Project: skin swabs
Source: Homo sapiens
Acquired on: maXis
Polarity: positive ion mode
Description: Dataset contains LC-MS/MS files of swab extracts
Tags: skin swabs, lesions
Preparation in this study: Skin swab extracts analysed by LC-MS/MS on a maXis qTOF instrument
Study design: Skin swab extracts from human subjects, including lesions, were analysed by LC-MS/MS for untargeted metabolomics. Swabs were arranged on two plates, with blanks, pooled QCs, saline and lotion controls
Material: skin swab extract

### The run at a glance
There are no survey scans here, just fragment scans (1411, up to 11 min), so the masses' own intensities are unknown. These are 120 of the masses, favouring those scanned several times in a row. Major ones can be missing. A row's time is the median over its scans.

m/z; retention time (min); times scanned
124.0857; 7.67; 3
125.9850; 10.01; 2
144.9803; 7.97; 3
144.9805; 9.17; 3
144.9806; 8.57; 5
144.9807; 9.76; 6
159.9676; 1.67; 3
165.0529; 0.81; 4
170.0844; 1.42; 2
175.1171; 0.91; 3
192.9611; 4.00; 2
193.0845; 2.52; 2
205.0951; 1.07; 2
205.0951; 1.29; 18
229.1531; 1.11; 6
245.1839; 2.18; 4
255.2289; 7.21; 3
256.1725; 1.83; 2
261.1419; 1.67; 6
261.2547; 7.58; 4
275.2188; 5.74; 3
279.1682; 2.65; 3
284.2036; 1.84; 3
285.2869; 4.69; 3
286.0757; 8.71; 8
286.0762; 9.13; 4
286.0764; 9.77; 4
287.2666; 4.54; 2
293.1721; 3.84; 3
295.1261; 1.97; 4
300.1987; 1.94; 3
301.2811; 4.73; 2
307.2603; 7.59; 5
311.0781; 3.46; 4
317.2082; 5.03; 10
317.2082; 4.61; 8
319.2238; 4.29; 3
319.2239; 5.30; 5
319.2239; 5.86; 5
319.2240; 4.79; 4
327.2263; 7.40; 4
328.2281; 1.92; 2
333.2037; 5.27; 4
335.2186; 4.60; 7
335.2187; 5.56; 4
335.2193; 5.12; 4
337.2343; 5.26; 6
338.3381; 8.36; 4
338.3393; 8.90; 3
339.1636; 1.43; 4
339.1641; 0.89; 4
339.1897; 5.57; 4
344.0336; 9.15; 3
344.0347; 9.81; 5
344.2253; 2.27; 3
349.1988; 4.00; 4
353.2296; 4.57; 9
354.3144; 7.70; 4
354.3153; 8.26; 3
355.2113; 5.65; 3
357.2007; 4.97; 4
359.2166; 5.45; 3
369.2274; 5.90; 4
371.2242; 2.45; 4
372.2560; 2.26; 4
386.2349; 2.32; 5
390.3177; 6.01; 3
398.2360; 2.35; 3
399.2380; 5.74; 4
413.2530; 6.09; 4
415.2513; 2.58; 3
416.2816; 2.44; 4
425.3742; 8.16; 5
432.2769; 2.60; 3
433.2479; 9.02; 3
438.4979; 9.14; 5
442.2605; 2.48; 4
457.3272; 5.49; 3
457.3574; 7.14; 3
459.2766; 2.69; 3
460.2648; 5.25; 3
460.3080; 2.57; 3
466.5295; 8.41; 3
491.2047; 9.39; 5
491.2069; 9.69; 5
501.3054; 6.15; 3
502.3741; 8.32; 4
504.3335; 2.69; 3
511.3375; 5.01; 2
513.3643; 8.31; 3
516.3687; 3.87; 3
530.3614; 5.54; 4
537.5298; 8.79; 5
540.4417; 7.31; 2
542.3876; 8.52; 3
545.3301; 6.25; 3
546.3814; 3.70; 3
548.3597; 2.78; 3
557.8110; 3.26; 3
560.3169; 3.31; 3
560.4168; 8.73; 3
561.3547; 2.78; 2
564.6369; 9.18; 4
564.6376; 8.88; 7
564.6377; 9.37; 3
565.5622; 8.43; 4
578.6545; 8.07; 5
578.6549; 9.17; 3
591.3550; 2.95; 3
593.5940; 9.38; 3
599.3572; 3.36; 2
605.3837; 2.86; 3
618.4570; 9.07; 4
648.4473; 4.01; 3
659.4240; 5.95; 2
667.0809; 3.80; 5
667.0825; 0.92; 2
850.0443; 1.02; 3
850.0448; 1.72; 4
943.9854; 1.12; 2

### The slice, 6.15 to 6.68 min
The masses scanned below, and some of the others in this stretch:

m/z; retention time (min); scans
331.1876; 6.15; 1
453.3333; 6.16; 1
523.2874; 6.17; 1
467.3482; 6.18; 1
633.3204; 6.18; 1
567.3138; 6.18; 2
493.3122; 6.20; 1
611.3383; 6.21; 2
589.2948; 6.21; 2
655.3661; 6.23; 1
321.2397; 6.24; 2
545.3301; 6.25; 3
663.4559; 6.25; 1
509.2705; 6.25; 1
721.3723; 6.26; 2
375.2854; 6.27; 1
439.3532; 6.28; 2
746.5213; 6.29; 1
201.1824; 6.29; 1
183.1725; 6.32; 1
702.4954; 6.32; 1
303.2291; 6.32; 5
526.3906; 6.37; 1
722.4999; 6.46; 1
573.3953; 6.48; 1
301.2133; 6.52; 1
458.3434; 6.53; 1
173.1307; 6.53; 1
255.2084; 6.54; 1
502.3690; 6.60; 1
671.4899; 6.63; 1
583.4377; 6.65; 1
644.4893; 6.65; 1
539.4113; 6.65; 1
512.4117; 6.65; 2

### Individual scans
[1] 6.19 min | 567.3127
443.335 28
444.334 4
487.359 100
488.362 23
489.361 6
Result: Likely CCCCCCCCCCCCCOCCOCCOCCOCCOCCOCCOS(=O)(=O)O or a close isomer (C25H52O10S, [M+Na]+). Estimated probability 0.72.
Peak assignments: 487.359: C25H52NaO7+ loss of SO3; 443.335: C23H48NaO6+ loss of C2H4O4S

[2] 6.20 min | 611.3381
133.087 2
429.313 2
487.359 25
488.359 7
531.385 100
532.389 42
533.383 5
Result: Tentatively CCCCCCCCCCCCCOCCOCCOCCOCCOCCOCCOCCOS(=O)(=O)O or a related isomer (C27H56O11S, [M+Na]+). Estimated probability 0.60. Class: Organic sulfuric acids and derivatives.
Peak assignments: 531.385: C27H56NaO8+ loss of SO3; 487.359: C25H52NaO7+ loss of C2H4O4S

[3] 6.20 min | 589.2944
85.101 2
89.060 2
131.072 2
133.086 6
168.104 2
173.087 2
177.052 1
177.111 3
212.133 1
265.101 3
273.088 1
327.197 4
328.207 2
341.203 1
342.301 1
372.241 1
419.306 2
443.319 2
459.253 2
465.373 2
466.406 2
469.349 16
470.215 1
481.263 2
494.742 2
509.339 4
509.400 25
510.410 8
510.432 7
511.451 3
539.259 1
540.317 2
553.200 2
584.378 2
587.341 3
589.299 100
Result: Appears at about the same time as scan 1, and the two masses fit one molecule, C25H52O10S, as [M+Na]+ there and [M+2Na-H]+ here. From this scan alone: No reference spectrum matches. No formula scored well. Neutral losses: SO3 to 509.339. Fragments with one fitting formula: 89.060 C4H9O2+, 85.101 C6H13+.

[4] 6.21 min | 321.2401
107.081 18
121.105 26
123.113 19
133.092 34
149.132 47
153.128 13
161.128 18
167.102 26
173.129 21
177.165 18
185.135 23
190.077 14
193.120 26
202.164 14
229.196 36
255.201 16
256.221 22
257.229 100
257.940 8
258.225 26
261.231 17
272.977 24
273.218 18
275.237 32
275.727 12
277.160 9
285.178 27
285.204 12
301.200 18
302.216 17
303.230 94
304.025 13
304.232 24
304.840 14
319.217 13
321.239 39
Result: Ion formula probably C20H33O3+.

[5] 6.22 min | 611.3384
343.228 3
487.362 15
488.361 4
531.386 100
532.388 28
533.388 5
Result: Tentatively CCCCCCCCCCCCCOCCOCCOCCOCCOCCOCCOCCOS(=O)(=O)O or a related isomer (C27H56O11S, [M+Na]+). A better scan would help confirm this. Estimated probability 0.55.
Peak assignments: 531.386: C27H56NaO8+ loss of SO3; 487.362: C25H52NaO7+ loss of C2H4O4S

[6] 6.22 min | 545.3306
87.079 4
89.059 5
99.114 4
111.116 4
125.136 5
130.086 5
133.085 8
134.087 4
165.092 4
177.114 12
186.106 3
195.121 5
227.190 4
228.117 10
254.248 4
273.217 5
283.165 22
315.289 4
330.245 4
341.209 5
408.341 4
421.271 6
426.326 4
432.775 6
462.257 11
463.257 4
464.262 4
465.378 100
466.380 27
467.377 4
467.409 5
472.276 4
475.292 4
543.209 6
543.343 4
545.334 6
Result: Appears at about the same time as scan 1, and together they fit one molecule, C25H52O10S, as [M+Na]+ there and [M+H]+ here. Tentatively CCCCCCCCCCCCCOCCOCCOCCOCCOCCOCCOS(=O)(=O)O or a related isomer (C25H52O10S, [M+H]+). A better scan would help confirm this. Estimated probability 0.55.
Peak assignments: 545.334: C25H53O10S+ precursor; 465.378: C25H53O7+ loss of SO3; 315.289: C19H39O3+; 165.092: C10H13O2+; 133.085: C6H13O3+; 111.116: C8H15+; 89.059: C4H9O2+; 87.079: C5H11O+

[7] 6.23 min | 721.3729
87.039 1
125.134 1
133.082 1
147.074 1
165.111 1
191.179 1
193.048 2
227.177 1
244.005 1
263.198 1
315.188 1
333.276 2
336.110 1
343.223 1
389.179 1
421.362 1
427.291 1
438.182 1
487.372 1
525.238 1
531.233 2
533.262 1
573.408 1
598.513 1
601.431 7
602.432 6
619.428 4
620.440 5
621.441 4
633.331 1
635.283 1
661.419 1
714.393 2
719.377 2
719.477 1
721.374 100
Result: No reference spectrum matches. No formula scored well. Fragments with one fitting formula: 147.074 C5H11N2O3+, 125.134 C9H17+.

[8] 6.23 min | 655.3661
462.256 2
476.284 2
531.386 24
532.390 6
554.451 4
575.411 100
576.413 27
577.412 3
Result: Tentatively CCCCCCCCCCCCCOCCOCCOCCOCCOCCOCCOCCOCCOS(=O)(=O)O or a related isomer (C29H60O12S, [M+Na]+). Estimated probability 0.53.
Peak assignments: 575.411: C29H60NaO9+ loss of SO3; 531.386: C27H56NaO8+ loss of C2H4O4S

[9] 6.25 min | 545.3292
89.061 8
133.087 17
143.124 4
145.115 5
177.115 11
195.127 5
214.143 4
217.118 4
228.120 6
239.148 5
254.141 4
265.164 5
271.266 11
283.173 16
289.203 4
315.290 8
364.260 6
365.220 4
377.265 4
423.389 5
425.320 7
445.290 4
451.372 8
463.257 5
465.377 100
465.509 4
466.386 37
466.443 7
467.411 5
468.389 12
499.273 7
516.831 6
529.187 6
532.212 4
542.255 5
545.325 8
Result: Elutes with scan 1, and together they fit one molecule, C25H52O10S, as [M+Na]+ there and [M+H]+ here. The ion is then C25H53O10S+.
Ranked candidates for C25H52O10S [M+H]+: CCCCCCCCCCCCCOCCOCCOCCOCCOCCOCCOS(=O)(=O)O 28%; not listed 72%
Peak assignments: 465.377: C25H53O7+ loss of SO3; 377.265: C23H37O4+; 365.220: C17H33O8+; 315.290: C19H39O3+; 289.203: C15H29O5+; 271.266: C17H35O2+; 133.087: C6H13O3+; 89.061: C4H9O2+

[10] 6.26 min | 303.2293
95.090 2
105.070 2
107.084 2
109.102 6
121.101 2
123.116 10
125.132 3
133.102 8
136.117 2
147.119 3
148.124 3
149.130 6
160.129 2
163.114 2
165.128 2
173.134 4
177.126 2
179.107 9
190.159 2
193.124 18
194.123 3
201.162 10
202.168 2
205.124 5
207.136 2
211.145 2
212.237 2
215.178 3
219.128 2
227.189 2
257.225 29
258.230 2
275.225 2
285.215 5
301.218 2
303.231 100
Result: Ion formula probably C20H31O2+. Estimated probability 0.80.
Peak assignments: 303.231: C20H31O2+ precursor; 257.225: C19H29+ loss of CH2O2; 215.178: C16H23+ loss of C4H8O2; 207.136: C13H19O2+ loss of C7H12; 205.124: C13H17O2+ loss of C7H14; 201.162: C15H21+ loss of C5H10O2; 193.124: C12H17O2+ loss of C8H14; 179.107: C11H15O2+ loss of C9H16; 177.126: C12H17O+ loss of C8H14O; 173.134: C13H17+ loss of C7H14O2; 165.128: C11H17O+ loss of C9H14O; 133.102: C10H13+ loss of C10H18O2; 125.132: C9H17+ loss of C11H14O2; 123.116: C9H15+ loss of C11H16O2; 121.101: C9H13+ loss of C11H18O2; 109.102: C8H13+ loss of C12H18O2; 107.084: C8H11+ loss of C12H20O2; 105.070: C8H9+ loss of C12H22O2

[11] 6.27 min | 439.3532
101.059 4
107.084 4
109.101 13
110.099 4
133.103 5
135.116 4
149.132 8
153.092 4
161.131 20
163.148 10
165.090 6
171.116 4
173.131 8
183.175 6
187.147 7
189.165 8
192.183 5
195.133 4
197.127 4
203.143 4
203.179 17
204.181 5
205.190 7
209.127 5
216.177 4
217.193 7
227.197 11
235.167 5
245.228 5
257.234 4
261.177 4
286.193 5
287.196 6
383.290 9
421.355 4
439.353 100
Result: Ion formula probably C30H47O2+. Estimated probability 0.70.
Peak assignments: 439.353: C30H47O2+ precursor; 383.290: C26H39O2+ loss of C4H8; 245.228: C18H29+ loss of C12H18O2; 235.167: C15H23O2+; 217.193: C16H25+; 203.179: C15H23+; 203.143: C14H19O+; 189.165: C14H21+; 187.147: C14H19+; 183.175: C12H23O+; 173.131: C13H17+; 171.116: C13H15+; 165.090: C10H13O2+; 163.148: C12H19+; 161.131: C12H17+; 153.092: C9H13O2+; 149.132: C11H17+; 135.116: C10H15+; 133.103: C10H13+; 109.101: C8H13+; 107.084: C8H11+; 101.059: C5H9O2+

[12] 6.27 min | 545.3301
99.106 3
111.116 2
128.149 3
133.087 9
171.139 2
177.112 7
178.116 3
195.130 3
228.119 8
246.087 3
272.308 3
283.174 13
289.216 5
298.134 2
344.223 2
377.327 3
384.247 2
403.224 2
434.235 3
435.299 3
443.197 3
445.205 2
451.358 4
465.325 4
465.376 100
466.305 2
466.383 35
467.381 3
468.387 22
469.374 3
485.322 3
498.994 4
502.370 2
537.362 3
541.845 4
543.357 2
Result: Elutes with scan 1, and the two masses fit one molecule, C25H52O10S, as [M+Na]+ there and [M+H]+ here. Tentatively CCCCCCCCCCCCCOCCOCCOCCOCCOCCOCCOS(=O)(=O)O or a related isomer (C25H52O10S, [M+H]+). A better scan would help confirm this. Estimated probability 0.53.
Peak assignments: 465.376: C25H53O7+ loss of SO3; 465.325: C24H49O6S+ loss of CH4O4; 177.112: C8H17O4+; 133.087: C6H13O3+

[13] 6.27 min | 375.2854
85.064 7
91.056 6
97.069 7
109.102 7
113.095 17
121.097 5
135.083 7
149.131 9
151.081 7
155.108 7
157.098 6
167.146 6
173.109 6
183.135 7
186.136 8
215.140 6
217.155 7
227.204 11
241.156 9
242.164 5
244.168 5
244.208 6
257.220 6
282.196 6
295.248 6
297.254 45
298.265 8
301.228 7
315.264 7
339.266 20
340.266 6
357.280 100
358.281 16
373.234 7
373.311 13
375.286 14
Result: Ion formula probably C24H39O3+. Estimated probability 0.69.
Peak assignments: 375.286: C24H39O3+ precursor; 357.280: C24H37O2+ loss of H2O; 339.266: C24H35O+ loss of 2 H2O; 297.254: C22H33+ loss of C2H6O3; 155.108: C9H15O2+; 149.131: C11H17+; 113.095: C7H13O+; 109.102: C8H13+; 91.056: C7H7+; 85.064: C5H9O+

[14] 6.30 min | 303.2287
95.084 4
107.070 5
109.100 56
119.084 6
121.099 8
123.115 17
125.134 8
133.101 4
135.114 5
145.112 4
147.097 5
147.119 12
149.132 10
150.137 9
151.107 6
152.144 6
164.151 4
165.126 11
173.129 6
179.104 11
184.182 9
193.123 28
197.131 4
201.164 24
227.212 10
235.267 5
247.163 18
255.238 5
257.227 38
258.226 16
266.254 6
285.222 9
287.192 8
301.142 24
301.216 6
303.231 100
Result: Ion formula probably C20H31O2+. Estimated probability 0.87.
Peak assignments: 303.231: C20H31O2+ precursor; 285.222: C20H29O+ loss of H2O; 257.227: C19H29+ loss of CH2O2; 201.164: C15H21+ loss of C5H10O2; 193.123: C12H17O2+ loss of C8H14; 165.126: C11H17O+ loss of C9H14O; 149.132: C11H17+ loss of C9H14O2; 133.101: C10H13+ loss of C10H18O2; 123.115: C9H15+ loss of C11H16O2; 121.099: C9H13+ loss of C11H18O2; 119.084: C9H11+ loss of C11H20O2; 109.100: C8H13+ loss of C12H18O2; 95.084: C7H11+

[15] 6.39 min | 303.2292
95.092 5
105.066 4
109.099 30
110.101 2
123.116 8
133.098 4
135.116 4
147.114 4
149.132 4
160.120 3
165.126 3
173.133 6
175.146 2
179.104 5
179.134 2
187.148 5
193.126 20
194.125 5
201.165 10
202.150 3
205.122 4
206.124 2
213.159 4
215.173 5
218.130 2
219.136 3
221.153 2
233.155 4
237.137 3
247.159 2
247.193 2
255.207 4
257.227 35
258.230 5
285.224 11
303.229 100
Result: Ion formula probably C20H31O2+. Estimated probability 0.80.
Peak assignments: 303.229: C20H31O2+ precursor; 285.224: C20H29O+ loss of H2O; 257.227: C19H29+ loss of CH2O2; 255.207: C19H27+ loss of CH4O2; 233.155: C15H21O2+ loss of C5H10; 221.153: C14H21O2+ loss of C6H10; 219.136: C14H19O2+ loss of C6H12; 205.122: C13H17O2+ loss of C7H14; 201.165: C15H21+ loss of C5H10O2; 187.148: C14H19+ loss of C6H12O2; 175.146: C13H19+ loss of C7H12O2; 173.133: C13H17+ loss of C7H14O2; 165.126: C11H17O+ loss of C9H14O; 149.132: C11H17+ loss of C9H14O2; 135.116: C10H15+ loss of C10H16O2; 123.116: C9H15+ loss of C11H16O2; 109.099: C8H13+ loss of C12H18O2

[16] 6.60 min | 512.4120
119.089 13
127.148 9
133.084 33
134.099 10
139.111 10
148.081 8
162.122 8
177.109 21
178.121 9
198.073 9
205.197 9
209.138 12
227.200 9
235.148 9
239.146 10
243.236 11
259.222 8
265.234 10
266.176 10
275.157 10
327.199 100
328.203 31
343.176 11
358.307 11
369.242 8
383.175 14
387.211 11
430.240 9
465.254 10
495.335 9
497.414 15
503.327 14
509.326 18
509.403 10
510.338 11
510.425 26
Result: Ion formula probably C26H58NO8+. A better scan would help confirm this.

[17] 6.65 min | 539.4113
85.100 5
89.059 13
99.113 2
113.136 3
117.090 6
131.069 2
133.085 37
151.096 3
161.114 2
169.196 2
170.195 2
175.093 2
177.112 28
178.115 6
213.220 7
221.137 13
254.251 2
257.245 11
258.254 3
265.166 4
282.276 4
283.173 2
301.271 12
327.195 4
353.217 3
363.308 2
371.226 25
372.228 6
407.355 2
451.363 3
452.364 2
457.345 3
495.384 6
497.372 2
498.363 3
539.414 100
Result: Ion C28H59O9+, likely [M+H]+ of C28H58O9; structure open. Estimated probability 0.96.
Ranked candidates for C28H58O9 [M+H]+: Octaethylene glycol monododecyl ether, CCCCCCCCCCCCOCCOCCOCCOCCOCCOCCOCCOCCO 50%; not listed 50%
Peak assignments: 539.414: C28H59O9+ precursor; 497.372: C25H53O9+ loss of C3H6; 495.384: C26H55O8+ loss of C2H4O; 451.363: C24H51O7+ loss of C4H8O2; 407.355: C26H47O3+; 371.226: C16H35O9+ loss of C12H24; 363.308: C20H43O5+ loss of C8H16O4; 353.217: C16H33O8+ loss of C12H26O; 301.271: C18H37O3+; 283.173: C12H27O7+; 265.166: C12H25O6+; 257.245: C16H33O2+; 221.137: C10H21O5+; 213.220: C14H29O+; 177.112: C8H17O4+; 169.196: C12H25+; 151.096: C6H15O4+; 133.085: C6H13O3+; 131.069: C6H11O3+; 117.090: C6H13O2+; 89.059: C4H9O2+; 85.100: C6H13+

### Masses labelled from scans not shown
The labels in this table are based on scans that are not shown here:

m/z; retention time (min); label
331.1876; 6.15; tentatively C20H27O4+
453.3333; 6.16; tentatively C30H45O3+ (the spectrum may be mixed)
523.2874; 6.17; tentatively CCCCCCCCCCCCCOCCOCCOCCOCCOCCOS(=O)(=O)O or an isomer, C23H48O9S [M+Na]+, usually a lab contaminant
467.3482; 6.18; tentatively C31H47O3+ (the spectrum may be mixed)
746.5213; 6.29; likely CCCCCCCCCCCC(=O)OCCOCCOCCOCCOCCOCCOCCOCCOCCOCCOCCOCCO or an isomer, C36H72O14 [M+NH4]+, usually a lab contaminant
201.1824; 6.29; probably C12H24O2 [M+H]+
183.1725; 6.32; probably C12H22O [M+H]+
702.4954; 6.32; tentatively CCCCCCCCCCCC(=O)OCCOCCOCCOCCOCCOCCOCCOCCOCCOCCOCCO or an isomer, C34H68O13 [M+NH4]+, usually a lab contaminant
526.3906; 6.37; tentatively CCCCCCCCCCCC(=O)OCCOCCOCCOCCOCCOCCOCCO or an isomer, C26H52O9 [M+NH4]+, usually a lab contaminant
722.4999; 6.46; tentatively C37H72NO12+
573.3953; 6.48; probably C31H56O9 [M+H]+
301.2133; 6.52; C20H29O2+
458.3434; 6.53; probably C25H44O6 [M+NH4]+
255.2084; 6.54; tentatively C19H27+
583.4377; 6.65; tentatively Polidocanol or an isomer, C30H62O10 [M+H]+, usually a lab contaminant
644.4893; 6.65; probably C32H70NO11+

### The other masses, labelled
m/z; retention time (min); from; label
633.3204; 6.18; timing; probably [M+2Na-H]+ of the molecule that gives 611.3383 (C27H56O11S), usually a lab contaminant
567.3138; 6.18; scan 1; likely CCCCCCCCCCCCCOCCOCCOCCOCCOCCOCCOS(=O)(=O)O or an isomer, C25H52O10S [M+Na]+, usually a lab contaminant
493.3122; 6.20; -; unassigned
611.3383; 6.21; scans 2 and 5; tentatively CCCCCCCCCCCCCOCCOCCOCCOCCOCCOCCOCCOS(=O)(=O)O or an isomer, C27H56O11S [M+Na]+, usually a lab contaminant
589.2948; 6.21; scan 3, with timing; probably [M+2Na-H]+ of the molecule that gives 567.3138 (likely CCCCCCCCCCCCCOCCOCCOCCOCCOCCOCCOS(=O)(=O)O or an isomer), usually a lab contaminant
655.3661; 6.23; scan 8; tentatively CCCCCCCCCCCCCOCCOCCOCCOCCOCCOCCOCCOCCOS(=O)(=O)O or an isomer, C29H60O12S [M+Na]+, usually a lab contaminant
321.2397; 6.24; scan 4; tentatively C20H33O3+
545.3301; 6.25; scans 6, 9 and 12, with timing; probably [M+H]+ of the molecule that gives 567.3138 (likely CCCCCCCCCCCCCOCCOCCOCCOCCOCCOCCOS(=O)(=O)O or an isomer), usually a lab contaminant
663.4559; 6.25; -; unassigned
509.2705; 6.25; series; likely a PEG-type polymer or detergent, in a series 44.026 Da apart in neutral mass
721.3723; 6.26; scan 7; unassigned
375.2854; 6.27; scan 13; tentatively C24H39O3+
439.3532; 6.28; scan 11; tentatively C30H47O2+
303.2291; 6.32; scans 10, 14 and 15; tentatively C20H31O2+
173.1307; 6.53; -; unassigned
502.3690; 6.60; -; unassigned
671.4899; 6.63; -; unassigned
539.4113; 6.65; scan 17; probably C28H58O9 [M+H]+
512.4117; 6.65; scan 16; tentatively C26H58NO8+

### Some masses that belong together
- At 6.18 min, 3 masses probably come from one molecule, likely CCCCCCCCCCCCCOCCOCCOCCOCCOCCOCCOS(=O)(=O)O or an isomer (C25H52O10S), usually a lab contaminant: 567.3138 [M+Na]+, 545.3301 [M+H]+ and 589.2948 [M+2Na-H]+.
- At 6.21 min, 2 masses probably come from one molecule, tentatively CCCCCCCCCCCCCOCCOCCOCCOCCOCCOCCOCCOS(=O)(=O)O or an isomer (C27H56O11S), usually a lab contaminant: 611.3383 [M+Na]+ and 633.3204 [M+2Na-H]+.